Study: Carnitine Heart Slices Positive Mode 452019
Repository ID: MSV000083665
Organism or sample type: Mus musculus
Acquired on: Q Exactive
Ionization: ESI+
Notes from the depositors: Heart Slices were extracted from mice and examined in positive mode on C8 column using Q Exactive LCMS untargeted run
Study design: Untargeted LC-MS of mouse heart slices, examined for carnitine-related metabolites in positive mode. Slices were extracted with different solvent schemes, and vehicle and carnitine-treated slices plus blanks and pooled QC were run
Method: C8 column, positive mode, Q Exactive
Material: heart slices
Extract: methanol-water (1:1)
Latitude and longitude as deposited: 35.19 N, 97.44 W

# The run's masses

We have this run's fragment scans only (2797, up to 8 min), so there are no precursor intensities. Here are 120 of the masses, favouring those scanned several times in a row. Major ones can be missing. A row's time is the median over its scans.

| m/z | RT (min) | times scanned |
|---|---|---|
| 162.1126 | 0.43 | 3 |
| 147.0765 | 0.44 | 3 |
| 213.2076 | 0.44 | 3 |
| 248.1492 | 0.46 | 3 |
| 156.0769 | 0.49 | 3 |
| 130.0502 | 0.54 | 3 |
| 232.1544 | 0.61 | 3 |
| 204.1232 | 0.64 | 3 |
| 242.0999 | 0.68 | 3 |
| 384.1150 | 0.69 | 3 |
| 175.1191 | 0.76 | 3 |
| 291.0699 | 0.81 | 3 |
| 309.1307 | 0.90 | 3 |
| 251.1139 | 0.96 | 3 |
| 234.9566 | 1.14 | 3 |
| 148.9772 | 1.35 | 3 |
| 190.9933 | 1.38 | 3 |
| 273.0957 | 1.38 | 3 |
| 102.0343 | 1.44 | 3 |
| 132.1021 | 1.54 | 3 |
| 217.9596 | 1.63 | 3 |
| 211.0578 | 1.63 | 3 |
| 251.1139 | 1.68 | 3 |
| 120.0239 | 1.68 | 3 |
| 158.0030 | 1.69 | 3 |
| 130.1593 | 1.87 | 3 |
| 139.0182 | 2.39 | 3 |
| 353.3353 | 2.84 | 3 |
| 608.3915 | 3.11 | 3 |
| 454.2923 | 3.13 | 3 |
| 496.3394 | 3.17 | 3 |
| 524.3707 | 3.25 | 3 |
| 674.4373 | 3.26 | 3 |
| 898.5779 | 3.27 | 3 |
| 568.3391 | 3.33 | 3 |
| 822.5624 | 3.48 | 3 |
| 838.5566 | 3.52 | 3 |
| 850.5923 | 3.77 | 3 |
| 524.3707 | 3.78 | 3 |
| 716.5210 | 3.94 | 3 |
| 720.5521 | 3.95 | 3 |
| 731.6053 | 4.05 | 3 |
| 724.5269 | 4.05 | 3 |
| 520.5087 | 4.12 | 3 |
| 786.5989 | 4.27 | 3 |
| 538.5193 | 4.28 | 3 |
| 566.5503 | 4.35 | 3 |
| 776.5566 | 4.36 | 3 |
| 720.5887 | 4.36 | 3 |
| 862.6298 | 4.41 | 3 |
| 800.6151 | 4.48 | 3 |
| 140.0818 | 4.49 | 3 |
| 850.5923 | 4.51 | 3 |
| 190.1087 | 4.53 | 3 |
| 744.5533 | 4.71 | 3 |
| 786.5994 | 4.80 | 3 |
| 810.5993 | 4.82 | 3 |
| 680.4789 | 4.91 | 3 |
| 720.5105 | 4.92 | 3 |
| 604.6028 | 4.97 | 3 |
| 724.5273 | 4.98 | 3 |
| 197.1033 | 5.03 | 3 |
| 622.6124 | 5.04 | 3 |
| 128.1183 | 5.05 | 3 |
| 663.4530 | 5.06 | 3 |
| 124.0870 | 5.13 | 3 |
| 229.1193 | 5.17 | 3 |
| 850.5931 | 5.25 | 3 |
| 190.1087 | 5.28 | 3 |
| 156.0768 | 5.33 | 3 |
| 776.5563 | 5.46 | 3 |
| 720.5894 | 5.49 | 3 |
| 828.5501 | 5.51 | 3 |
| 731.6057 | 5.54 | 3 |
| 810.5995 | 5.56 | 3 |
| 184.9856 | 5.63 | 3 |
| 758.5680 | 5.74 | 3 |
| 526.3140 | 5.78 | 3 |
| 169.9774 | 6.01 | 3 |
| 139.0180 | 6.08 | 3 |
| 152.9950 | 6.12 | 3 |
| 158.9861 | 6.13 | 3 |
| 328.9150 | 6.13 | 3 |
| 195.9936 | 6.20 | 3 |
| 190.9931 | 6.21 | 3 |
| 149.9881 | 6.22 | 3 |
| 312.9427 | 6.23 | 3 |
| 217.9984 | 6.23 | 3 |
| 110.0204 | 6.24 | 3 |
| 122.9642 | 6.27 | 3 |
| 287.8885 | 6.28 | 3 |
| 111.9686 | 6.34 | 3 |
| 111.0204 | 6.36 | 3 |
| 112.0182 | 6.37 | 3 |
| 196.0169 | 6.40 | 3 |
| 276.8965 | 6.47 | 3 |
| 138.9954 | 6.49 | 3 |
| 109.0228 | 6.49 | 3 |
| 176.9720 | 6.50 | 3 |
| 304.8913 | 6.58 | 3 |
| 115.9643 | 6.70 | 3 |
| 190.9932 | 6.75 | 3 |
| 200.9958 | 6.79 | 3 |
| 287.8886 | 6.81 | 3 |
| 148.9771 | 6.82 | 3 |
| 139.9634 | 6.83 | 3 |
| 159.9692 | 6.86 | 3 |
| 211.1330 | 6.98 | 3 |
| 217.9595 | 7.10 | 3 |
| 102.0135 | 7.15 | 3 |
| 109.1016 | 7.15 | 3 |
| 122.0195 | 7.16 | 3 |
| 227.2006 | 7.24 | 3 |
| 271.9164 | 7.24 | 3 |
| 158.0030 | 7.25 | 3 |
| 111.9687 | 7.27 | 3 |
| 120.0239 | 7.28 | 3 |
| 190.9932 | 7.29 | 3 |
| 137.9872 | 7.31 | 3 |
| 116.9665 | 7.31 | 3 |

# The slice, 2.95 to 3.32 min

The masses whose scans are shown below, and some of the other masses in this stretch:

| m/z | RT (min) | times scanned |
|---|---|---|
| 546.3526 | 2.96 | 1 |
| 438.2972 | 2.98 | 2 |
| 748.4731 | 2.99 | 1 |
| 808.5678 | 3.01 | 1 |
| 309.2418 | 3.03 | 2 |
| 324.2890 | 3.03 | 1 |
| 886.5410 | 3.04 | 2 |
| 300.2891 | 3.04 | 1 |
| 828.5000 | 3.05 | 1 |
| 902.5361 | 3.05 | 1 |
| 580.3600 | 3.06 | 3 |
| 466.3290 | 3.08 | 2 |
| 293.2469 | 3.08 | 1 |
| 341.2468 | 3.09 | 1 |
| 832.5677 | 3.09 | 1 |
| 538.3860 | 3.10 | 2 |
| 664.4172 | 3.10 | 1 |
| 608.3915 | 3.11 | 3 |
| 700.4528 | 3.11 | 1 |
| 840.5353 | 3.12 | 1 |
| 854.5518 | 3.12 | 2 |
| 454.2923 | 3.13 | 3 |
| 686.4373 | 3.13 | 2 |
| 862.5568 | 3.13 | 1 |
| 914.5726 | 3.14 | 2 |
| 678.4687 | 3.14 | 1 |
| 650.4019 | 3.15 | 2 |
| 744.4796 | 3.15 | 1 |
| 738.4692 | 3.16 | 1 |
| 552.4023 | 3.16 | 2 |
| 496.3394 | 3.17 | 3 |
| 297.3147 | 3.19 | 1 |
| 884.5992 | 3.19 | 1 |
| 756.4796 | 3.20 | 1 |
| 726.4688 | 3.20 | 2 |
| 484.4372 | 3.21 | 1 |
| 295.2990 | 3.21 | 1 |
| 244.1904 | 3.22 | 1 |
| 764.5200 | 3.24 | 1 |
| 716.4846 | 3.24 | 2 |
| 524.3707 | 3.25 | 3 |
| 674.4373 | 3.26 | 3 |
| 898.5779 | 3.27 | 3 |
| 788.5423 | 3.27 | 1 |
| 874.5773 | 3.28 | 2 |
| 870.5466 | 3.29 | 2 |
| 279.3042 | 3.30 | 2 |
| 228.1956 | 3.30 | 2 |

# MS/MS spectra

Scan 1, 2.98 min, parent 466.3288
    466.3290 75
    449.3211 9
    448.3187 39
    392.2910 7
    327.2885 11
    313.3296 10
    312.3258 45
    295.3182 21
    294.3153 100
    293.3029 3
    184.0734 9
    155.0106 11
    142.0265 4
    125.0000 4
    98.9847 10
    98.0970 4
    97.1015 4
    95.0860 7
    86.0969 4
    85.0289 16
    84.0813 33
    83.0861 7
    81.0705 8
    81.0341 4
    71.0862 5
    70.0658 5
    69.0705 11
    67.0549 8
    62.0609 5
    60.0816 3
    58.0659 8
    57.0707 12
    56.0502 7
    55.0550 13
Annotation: Ion C23H49NO6P+, likely [M+H]+ of C23H48NO6P; structure open. Class: Glycerophospholipids.
Fragment ions: 466.3290: C23H49NO6P+ (precursor) | 448.3187: C23H47NO5P+ | 312.3258: C20H42NO+ | 294.3153: C20H40N+ | 184.0734: C5H15NO4P+ | 155.0106: C3H8O5P+ | 142.0265: C2H9NO4P+ | 98.9847: H4O4P+ | 98.0970: C6H12N+ | 97.1015: C7H13+ | 95.0860: C7H11+ | 85.0289: C4H5O2+ | 84.0813: C5H10N+ | 83.0861: C6H11+ | 81.0705: C6H9+ | 71.0862: C5H11+ | 70.0658: C4H8N+ | 69.0705: C5H9+ | 67.0549: C5H7+ | 62.0609: C2H8NO+ | 58.0659: C3H8N+ | 57.0707: C4H9+ | 56.0502: C3H6N+ | 55.0550: C4H7+

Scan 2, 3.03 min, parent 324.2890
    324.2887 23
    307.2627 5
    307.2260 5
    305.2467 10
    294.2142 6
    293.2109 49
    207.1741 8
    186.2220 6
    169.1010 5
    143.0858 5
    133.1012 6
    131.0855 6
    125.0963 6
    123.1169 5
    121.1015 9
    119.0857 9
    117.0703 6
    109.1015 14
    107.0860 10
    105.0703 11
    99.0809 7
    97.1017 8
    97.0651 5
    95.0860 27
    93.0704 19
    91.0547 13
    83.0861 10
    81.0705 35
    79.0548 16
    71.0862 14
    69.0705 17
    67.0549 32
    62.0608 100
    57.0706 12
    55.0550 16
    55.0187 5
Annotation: N-acylethanolamine; NAE 18:2; C20H37NO2; [M+H]+.
Fragment ions: 324.2887: C20H38NO2+ (precursor) | 207.1741: C14H23O+ | 186.2220: C12H28N+ | 143.0858: C11H11+ | 133.1012: C10H13+ | 131.0855: C10H11+ | 125.0963: C8H13O+ | 123.1169: C9H15+ | 121.1015: C9H13+ | 119.0857: C9H11+ | 117.0703: C9H9+ | 109.1015: C8H13+ | 107.0860: C8H11+ | 105.0703: C8H9+ | 99.0809: C6H11O+ | 97.1017: C7H13+ | 97.0651: C6H9O+ | 95.0860: C7H11+ | 93.0704: C7H9+ | 91.0547: C7H7+ | 83.0861: C6H11+ | 81.0705: C6H9+ | 79.0548: C6H7+ | 71.0862: C5H11+ | 69.0705: C5H9+ | 67.0549: C5H7+ | 62.0608: C2H8NO+ | 57.0706: C4H9+ | 55.0550: C4H7+ | 55.0187: C3H3O+

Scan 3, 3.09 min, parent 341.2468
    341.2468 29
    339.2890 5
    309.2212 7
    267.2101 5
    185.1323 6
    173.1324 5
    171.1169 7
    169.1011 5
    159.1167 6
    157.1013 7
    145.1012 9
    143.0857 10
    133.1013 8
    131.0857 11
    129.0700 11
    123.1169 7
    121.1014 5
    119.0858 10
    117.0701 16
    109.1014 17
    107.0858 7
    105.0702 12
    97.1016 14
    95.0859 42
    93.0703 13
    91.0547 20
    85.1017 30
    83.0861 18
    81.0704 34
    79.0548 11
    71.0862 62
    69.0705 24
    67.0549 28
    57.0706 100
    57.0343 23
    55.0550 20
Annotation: Ion formula probably C23H33O2+.
Fragment ions: 341.2468: C23H33O2+ (precursor) | 309.2212: C22H29O+ | 185.1323: C14H17+ | 173.1324: C13H17+ | 171.1169: C13H15+ | 169.1011: C13H13+ | 159.1167: C12H15+ | 157.1013: C12H13+ | 145.1012: C11H13+ | 143.0857: C11H11+ | 133.1013: C10H13+ | 131.0857: C10H11+ | 129.0700: C10H9+ | 123.1169: C9H15+ | 121.1014: C9H13+ | 119.0858: C9H11+ | 117.0701: C9H9+ | 109.1014: C8H13+ | 107.0858: C8H11+ | 105.0702: C8H9+ | 97.1016: C7H13+ | 95.0859: C7H11+ | 93.0703: C7H9+ | 91.0547: C7H7+ | 85.1017: C6H13+ | 83.0861: C6H11+ | 81.0704: C6H9+ | 79.0548: C6H7+ | 71.0862: C5H11+ | 69.0705: C5H9+ | 67.0549: C5H7+ | 57.0706: C4H9+ | 57.0343: C3H5O+ | 55.0550: C4H7+

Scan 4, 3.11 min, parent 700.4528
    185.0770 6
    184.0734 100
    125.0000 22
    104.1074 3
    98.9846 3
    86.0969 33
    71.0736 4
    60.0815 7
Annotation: The ion is C35H68NNaO9P+. Another ion of the same compound would help confirm this.
Fragment ions: 86.0969: C5H12N+ | 60.0815: C3H10N+

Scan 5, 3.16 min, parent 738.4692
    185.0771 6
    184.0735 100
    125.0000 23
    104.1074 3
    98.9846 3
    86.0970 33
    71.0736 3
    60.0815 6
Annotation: Ion formula probably C40H69NO9P+. Another ion of the same compound would help confirm this.
Fragment ions: 184.0735: C5H15NO4P+ | 125.0000: C2H6O4P+ | 86.0970: C5H12N+ | 60.0815: C3H10N+

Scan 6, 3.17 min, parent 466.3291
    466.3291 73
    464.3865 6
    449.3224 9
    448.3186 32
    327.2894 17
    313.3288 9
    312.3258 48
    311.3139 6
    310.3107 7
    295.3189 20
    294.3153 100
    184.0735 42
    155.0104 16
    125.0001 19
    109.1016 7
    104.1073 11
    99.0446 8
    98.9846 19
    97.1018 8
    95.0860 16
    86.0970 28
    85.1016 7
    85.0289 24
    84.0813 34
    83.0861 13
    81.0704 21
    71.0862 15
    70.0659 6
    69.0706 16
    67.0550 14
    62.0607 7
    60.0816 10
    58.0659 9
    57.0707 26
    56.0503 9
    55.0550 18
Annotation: Ion C23H49NO6P+, likely [M+H]+ of C23H48NO6P; structure open.
Structure candidates for C23H48NO6P [M+H]+, most likely first: CCCCCCCCC=CCCCCCCCCNCCOP(=O)(O)OCC(O)CO (in silico), p=0.09 | CCCCCCCCC=CCCCCCCCCC(CN)OP(=O)(O)OCC(O)CO, p=0.07 | other, p=0.84
Fragment ions: 466.3291: C23H49NO6P+ (precursor) | 448.3186: C23H47NO5P+ | 327.2894: C20H39O3+ | 312.3258: C20H42NO+ | 310.3107: C20H40NO+ | 294.3153: C20H40N+ | 184.0735: C5H15NO4P+ | 155.0104: C3H8O5P+ | 125.0001: C2H6O4P+ | 109.1016: C8H13+ | 104.1073: C5H14NO+ | 99.0446: C5H7O2+ | 98.9846: H4O4P+ | 97.1018: C7H13+ | 95.0860: C7H11+ | 86.0970: C5H12N+ | 85.1016: C6H13+ | 85.0289: C4H5O2+ | 84.0813: C5H10N+ | 83.0861: C6H11+ | 81.0704: C6H9+ | 71.0862: C5H11+ | 70.0659: C4H8N+ | 69.0706: C5H9+ | 67.0550: C5H7+ | 62.0607: C2H8NO+ | 60.0816: C3H10N+ | 58.0659: C3H8N+ | 57.0707: C4H9+ | 56.0503: C3H6N+ | 55.0550: C4H7+

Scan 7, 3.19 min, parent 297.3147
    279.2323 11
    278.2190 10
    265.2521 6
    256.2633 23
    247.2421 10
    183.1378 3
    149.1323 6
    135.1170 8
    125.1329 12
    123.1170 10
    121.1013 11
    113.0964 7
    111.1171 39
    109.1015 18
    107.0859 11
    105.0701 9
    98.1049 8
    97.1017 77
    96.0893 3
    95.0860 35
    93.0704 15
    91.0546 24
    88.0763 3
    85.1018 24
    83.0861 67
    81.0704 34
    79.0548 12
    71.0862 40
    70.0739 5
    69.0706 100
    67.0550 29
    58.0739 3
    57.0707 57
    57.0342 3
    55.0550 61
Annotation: The ion is C20H41O+.
Fragment ions: 125.1329: C9H17+ | 123.1170: C9H15+ | 113.0964: C7H13O+ | 111.1171: C8H15+ | 109.1015: C8H13+ | 97.1017: C7H13+ | 95.0860: C7H11+ | 85.1018: C6H13+ | 83.0861: C6H11+ | 81.0704: C6H9+ | 71.0862: C5H11+ | 69.0706: C5H9+ | 67.0550: C5H7+ | 57.0707: C4H9+ | 55.0550: C4H7+

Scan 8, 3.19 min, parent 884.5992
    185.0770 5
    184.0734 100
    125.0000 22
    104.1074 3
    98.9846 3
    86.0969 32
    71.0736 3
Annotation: [M+H]+ of C48H86NO11P; a weak lead is CCCCCC=CCC=CCCCCCCCCCC(=O)OC(COC(=O)CCCCCCC1C(O)CC(=O)C1C=CC(O)CCCCC)COP(=O)([O-])OCC[N+](C)(C)C or something close to it.
Fragment ions: 184.0734: C5H15NO4P+ | 125.0000: C2H6O4P+ | 86.0969: C5H12N+

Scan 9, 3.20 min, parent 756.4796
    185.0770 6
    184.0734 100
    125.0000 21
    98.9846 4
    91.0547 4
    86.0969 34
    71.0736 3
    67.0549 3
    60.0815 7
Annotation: Likely the lipid PS 34:4 (C40H70NO10P, [M+H]+).
Fragment ions: 184.0734: C5H15NO4P+ | 125.0000: C2H6O4P+ | 98.9846: H4O4P+ | 86.0969: C5H12N+ | 60.0815: C3H10N+

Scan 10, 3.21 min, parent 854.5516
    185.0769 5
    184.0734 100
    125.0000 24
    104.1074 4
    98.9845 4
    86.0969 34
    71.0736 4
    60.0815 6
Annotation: A weak lead: PC 38:6;O3, C46H80NO11P, [M+H]+.
Fragment ions: 184.0734: C5H15NO4P+ | 125.0000: C2H6O4P+ | 86.0969: C5H12N+ | 60.0815: C3H10N+

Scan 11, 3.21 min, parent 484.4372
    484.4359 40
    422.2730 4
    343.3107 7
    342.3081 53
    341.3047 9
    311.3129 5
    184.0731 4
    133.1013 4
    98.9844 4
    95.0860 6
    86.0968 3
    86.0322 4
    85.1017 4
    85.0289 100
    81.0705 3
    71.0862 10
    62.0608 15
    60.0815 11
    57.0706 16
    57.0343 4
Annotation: [M+H]+ of CAR 22:0, C29H57NO4 (rule-based lipid annotation).
Fragment ions: 484.4359: C29H58NO4+ (precursor) | 95.0860: C7H11+ | 85.1017: C6H13+ | 85.0289: C4H5O2+ | 71.0862: C5H11+ | 62.0608: C2H8NO+ | 60.0815: C3H10N+ | 57.0706: C4H9+ | 57.0343: C3H5O+

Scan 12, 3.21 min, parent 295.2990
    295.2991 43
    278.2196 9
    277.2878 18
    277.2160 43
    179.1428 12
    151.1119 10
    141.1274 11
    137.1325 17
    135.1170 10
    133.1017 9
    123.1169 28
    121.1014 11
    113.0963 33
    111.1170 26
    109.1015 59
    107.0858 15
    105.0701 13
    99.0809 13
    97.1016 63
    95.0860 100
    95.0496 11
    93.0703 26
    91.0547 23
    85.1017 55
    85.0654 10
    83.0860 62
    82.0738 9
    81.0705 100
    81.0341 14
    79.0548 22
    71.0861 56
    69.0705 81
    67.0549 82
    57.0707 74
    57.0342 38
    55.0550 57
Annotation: The ion is C20H39O+.
Fragment ions: 295.2991: C20H39O+ (precursor) | 141.1274: C9H17O+ | 137.1325: C10H17+ | 135.1170: C10H15+ | 123.1169: C9H15+ | 121.1014: C9H13+ | 113.0963: C7H13O+ | 111.1170: C8H15+ | 109.1015: C8H13+ | 107.0858: C8H11+ | 99.0809: C6H11O+ | 97.1016: C7H13+ | 95.0860: C7H11+ | 93.0703: C7H9+ | 85.1017: C6H13+ | 85.0654: C5H9O+ | 83.0860: C6H11+ | 81.0705: C6H9+ | 79.0548: C6H7+ | 71.0861: C5H11+ | 69.0705: C5H9+ | 67.0549: C5H7+ | 57.0707: C4H9+ | 57.0342: C3H5O+ | 55.0550: C4H7+

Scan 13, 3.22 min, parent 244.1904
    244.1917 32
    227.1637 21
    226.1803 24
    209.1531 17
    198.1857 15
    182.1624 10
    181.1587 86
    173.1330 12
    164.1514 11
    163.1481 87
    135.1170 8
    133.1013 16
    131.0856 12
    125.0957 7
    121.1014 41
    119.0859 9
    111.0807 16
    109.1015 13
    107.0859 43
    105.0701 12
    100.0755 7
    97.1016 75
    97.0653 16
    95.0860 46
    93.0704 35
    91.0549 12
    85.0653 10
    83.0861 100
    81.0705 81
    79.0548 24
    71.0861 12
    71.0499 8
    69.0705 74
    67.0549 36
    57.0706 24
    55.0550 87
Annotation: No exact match. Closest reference: Brassylic acid, O=C(O)CCCCCCCCCCCC(=O)O ([M+H]+ 245.1747), shifted by -0.9840 (+HN -O). Likely C13H25NO3, observed as [M+H]+. Reads as O replaced by NH (such as acid to amide). The scaffold is a hypothesis.
Fragment ions: 244.1917: C13H26NO3+ (precursor) | 226.1803: C13H24NO2+ | 198.1857: C12H24NO+ | 181.1587: C12H21O+ | 173.1330: C13H17+ | 163.1481: C12H19+ | 135.1170: C10H15+ | 131.0856: C10H11+ | 125.0957: C8H13O+ | 121.1014: C9H13+ | 111.0807: C7H11O+ | 109.1015: C8H13+ | 107.0859: C8H11+ | 105.0701: C8H9+ | 100.0755: C5H10NO+ | 97.1016: C7H13+ | 97.0653: C6H9O+ | 95.0860: C7H11+ | 93.0704: C7H9+ | 91.0549: C7H7+ | 85.0653: C5H9O+ | 83.0861: C6H11+ | 81.0705: C6H9+ | 79.0548: C6H7+ | 71.0861: C5H11+ | 71.0499: C4H7O+ | 69.0705: C5H9+ | 67.0549: C5H7+ | 57.0706: C4H9+ | 55.0550: C4H7+

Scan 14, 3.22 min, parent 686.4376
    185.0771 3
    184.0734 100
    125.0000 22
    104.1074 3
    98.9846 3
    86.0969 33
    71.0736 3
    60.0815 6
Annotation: Ion formula probably C36H65NO9P+. Class: Glycerophospholipids.
Fragment ions: 184.0734: C5H15NO4P+ | 125.0000: C2H6O4P+ | 86.0969: C5H12N+ | 60.0815: C3H10N+

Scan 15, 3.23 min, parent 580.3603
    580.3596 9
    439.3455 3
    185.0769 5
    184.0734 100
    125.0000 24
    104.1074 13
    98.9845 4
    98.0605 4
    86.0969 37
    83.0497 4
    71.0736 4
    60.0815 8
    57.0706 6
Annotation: Ion C28H55NO9P+, likely [M+H]+ of C28H54NO9P; structure open. Class: Glycerophospholipids.
Fragment ions: 580.3596: C28H55NO9P+ (precursor) | 184.0734: C5H15NO4P+ | 125.0000: C2H6O4P+ | 104.1074: C5H14NO+ | 86.0969: C5H12N+ | 60.0815: C3H10N+ | 57.0706: C4H9+

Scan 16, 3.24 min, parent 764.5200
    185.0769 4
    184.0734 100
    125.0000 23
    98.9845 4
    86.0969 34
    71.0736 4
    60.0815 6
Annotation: The ion is C43H75NO8P+.
Fragment ions: 184.0734: C5H15NO4P+ | 125.0000: C2H6O4P+ | 86.0969: C5H12N+ | 60.0815: C3H10N+

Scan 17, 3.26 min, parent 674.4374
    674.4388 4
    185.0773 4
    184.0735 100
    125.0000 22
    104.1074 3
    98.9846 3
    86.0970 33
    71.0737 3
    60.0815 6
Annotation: Ion formula probably C35H65NO9P+. Class: Glycerophospholipids.
Fragment ions: 674.4388: C35H65NO9P+ (precursor) | 184.0735: C5H15NO4P+ | 125.0000: C2H6O4P+ | 86.0970: C5H12N+ | 60.0815: C3H10N+

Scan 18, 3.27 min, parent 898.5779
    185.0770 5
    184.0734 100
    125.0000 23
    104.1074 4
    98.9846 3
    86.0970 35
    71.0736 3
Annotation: Ion formula probably C48H85NO12P+. Class: Glycerophospholipids. Another ion of the same compound would help confirm this.
Fragment ions: 184.0734: C5H15NO4P+ | 125.0000: C2H6O4P+ | 86.0970: C5H12N+

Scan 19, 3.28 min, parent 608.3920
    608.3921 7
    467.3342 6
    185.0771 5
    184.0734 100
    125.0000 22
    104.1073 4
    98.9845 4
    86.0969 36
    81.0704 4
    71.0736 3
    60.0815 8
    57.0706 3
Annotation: A weak lead: PC 22:1;O, C30H58NO9P, [M+H]+.
Fragment ions: 608.3921: C30H59NO9P+ (precursor) | 184.0734: C5H15NO4P+ | 125.0000: C2H6O4P+ | 104.1073: C5H14NO+ | 86.0969: C5H12N+ | 60.0815: C3H10N+

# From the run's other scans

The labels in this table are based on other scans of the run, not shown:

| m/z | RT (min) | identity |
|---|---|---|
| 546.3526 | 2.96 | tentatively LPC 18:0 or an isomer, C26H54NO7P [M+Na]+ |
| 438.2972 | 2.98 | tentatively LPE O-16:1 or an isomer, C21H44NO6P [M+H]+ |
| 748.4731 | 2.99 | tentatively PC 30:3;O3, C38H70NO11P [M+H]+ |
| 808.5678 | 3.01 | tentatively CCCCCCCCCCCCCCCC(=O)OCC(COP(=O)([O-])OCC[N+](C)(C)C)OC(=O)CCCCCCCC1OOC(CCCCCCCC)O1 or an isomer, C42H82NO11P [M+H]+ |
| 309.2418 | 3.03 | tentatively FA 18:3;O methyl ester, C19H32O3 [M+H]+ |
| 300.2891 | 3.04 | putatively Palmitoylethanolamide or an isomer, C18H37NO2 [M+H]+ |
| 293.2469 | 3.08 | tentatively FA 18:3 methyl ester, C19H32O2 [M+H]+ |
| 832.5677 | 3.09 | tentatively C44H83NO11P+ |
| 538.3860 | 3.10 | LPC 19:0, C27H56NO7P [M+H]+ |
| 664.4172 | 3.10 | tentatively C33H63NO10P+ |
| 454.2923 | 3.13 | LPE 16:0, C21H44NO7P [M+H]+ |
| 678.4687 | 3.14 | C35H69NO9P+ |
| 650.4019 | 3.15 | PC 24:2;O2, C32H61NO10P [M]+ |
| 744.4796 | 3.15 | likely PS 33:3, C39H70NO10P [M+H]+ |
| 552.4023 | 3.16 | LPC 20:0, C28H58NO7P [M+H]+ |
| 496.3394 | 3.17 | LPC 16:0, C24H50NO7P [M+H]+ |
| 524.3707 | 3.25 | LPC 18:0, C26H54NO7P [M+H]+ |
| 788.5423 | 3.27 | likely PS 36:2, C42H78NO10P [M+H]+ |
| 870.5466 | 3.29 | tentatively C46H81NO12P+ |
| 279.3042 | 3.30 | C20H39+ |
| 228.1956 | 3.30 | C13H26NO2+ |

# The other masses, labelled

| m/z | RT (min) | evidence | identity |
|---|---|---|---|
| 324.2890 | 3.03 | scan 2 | NAE 18:2, C20H37NO2 [M+H]+ |
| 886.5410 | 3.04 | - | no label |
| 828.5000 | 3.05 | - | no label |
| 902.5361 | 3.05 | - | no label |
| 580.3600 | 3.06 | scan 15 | probably C28H54NO9P [M+H]+ |
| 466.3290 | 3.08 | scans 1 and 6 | probably C23H48NO6P [M+H]+ |
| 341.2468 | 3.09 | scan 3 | tentatively C23H33O2+ |
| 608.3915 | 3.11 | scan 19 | tentatively PC 22:1;O, C30H58NO9P [M+H]+ |
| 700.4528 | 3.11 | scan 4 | probably C35H68NNaO9P+ |
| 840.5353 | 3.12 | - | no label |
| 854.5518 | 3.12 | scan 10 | tentatively PC 38:6;O3, C46H80NO11P [M+H]+ |
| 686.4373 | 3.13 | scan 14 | tentatively C36H65NO9P+ |
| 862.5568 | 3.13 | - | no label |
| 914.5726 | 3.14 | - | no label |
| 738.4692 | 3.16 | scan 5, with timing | probably [M+H-H2O]+ of the molecule that gives 756.4796 (likely PS 34:4) |
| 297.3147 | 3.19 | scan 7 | C20H41O+ |
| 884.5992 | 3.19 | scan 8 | tentatively CCCCCC=CCC=CCCCCCCCCCC(=O)OC(COC(=O)CCCCCCC1C(O)CC(=O)C1C=CC(O)CCCCC)COP(=O)([O-])OCC[N+](C)(C)C or an isomer, C48H86NO11P [M+H]+ |
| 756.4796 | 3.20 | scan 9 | likely PS 34:4, C40H70NO10P [M+H]+ |
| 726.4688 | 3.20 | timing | probably [M+H-H2O]+ of the molecule that gives 744.4796 (likely PS 33:3) |
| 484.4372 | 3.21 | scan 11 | CAR 22:0, C29H57NO4 [M+H]+ |
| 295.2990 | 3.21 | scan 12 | C20H39O+ |
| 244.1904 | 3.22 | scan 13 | probably C13H25NO3 [M+H]+ |
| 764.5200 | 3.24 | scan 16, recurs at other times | C43H75NO8P+ (perhaps background, or a peak's tail) |
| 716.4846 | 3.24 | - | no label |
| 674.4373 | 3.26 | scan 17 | tentatively C35H65NO9P+ |
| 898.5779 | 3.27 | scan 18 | tentatively C48H85NO12P+ |
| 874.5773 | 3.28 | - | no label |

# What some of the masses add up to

- At 3.15 min, 2 masses probably come from one molecule, likely PS 33:3 (C39H70NO10P): 744.4796 [M+H]+ and 726.4688 [M+H-H2O]+.
- At 3.20 min, 2 masses probably come from one molecule, likely PS 34:4 (C40H70NO10P): 756.4796 [M+H]+ and 738.4692 [M+H-H2O]+.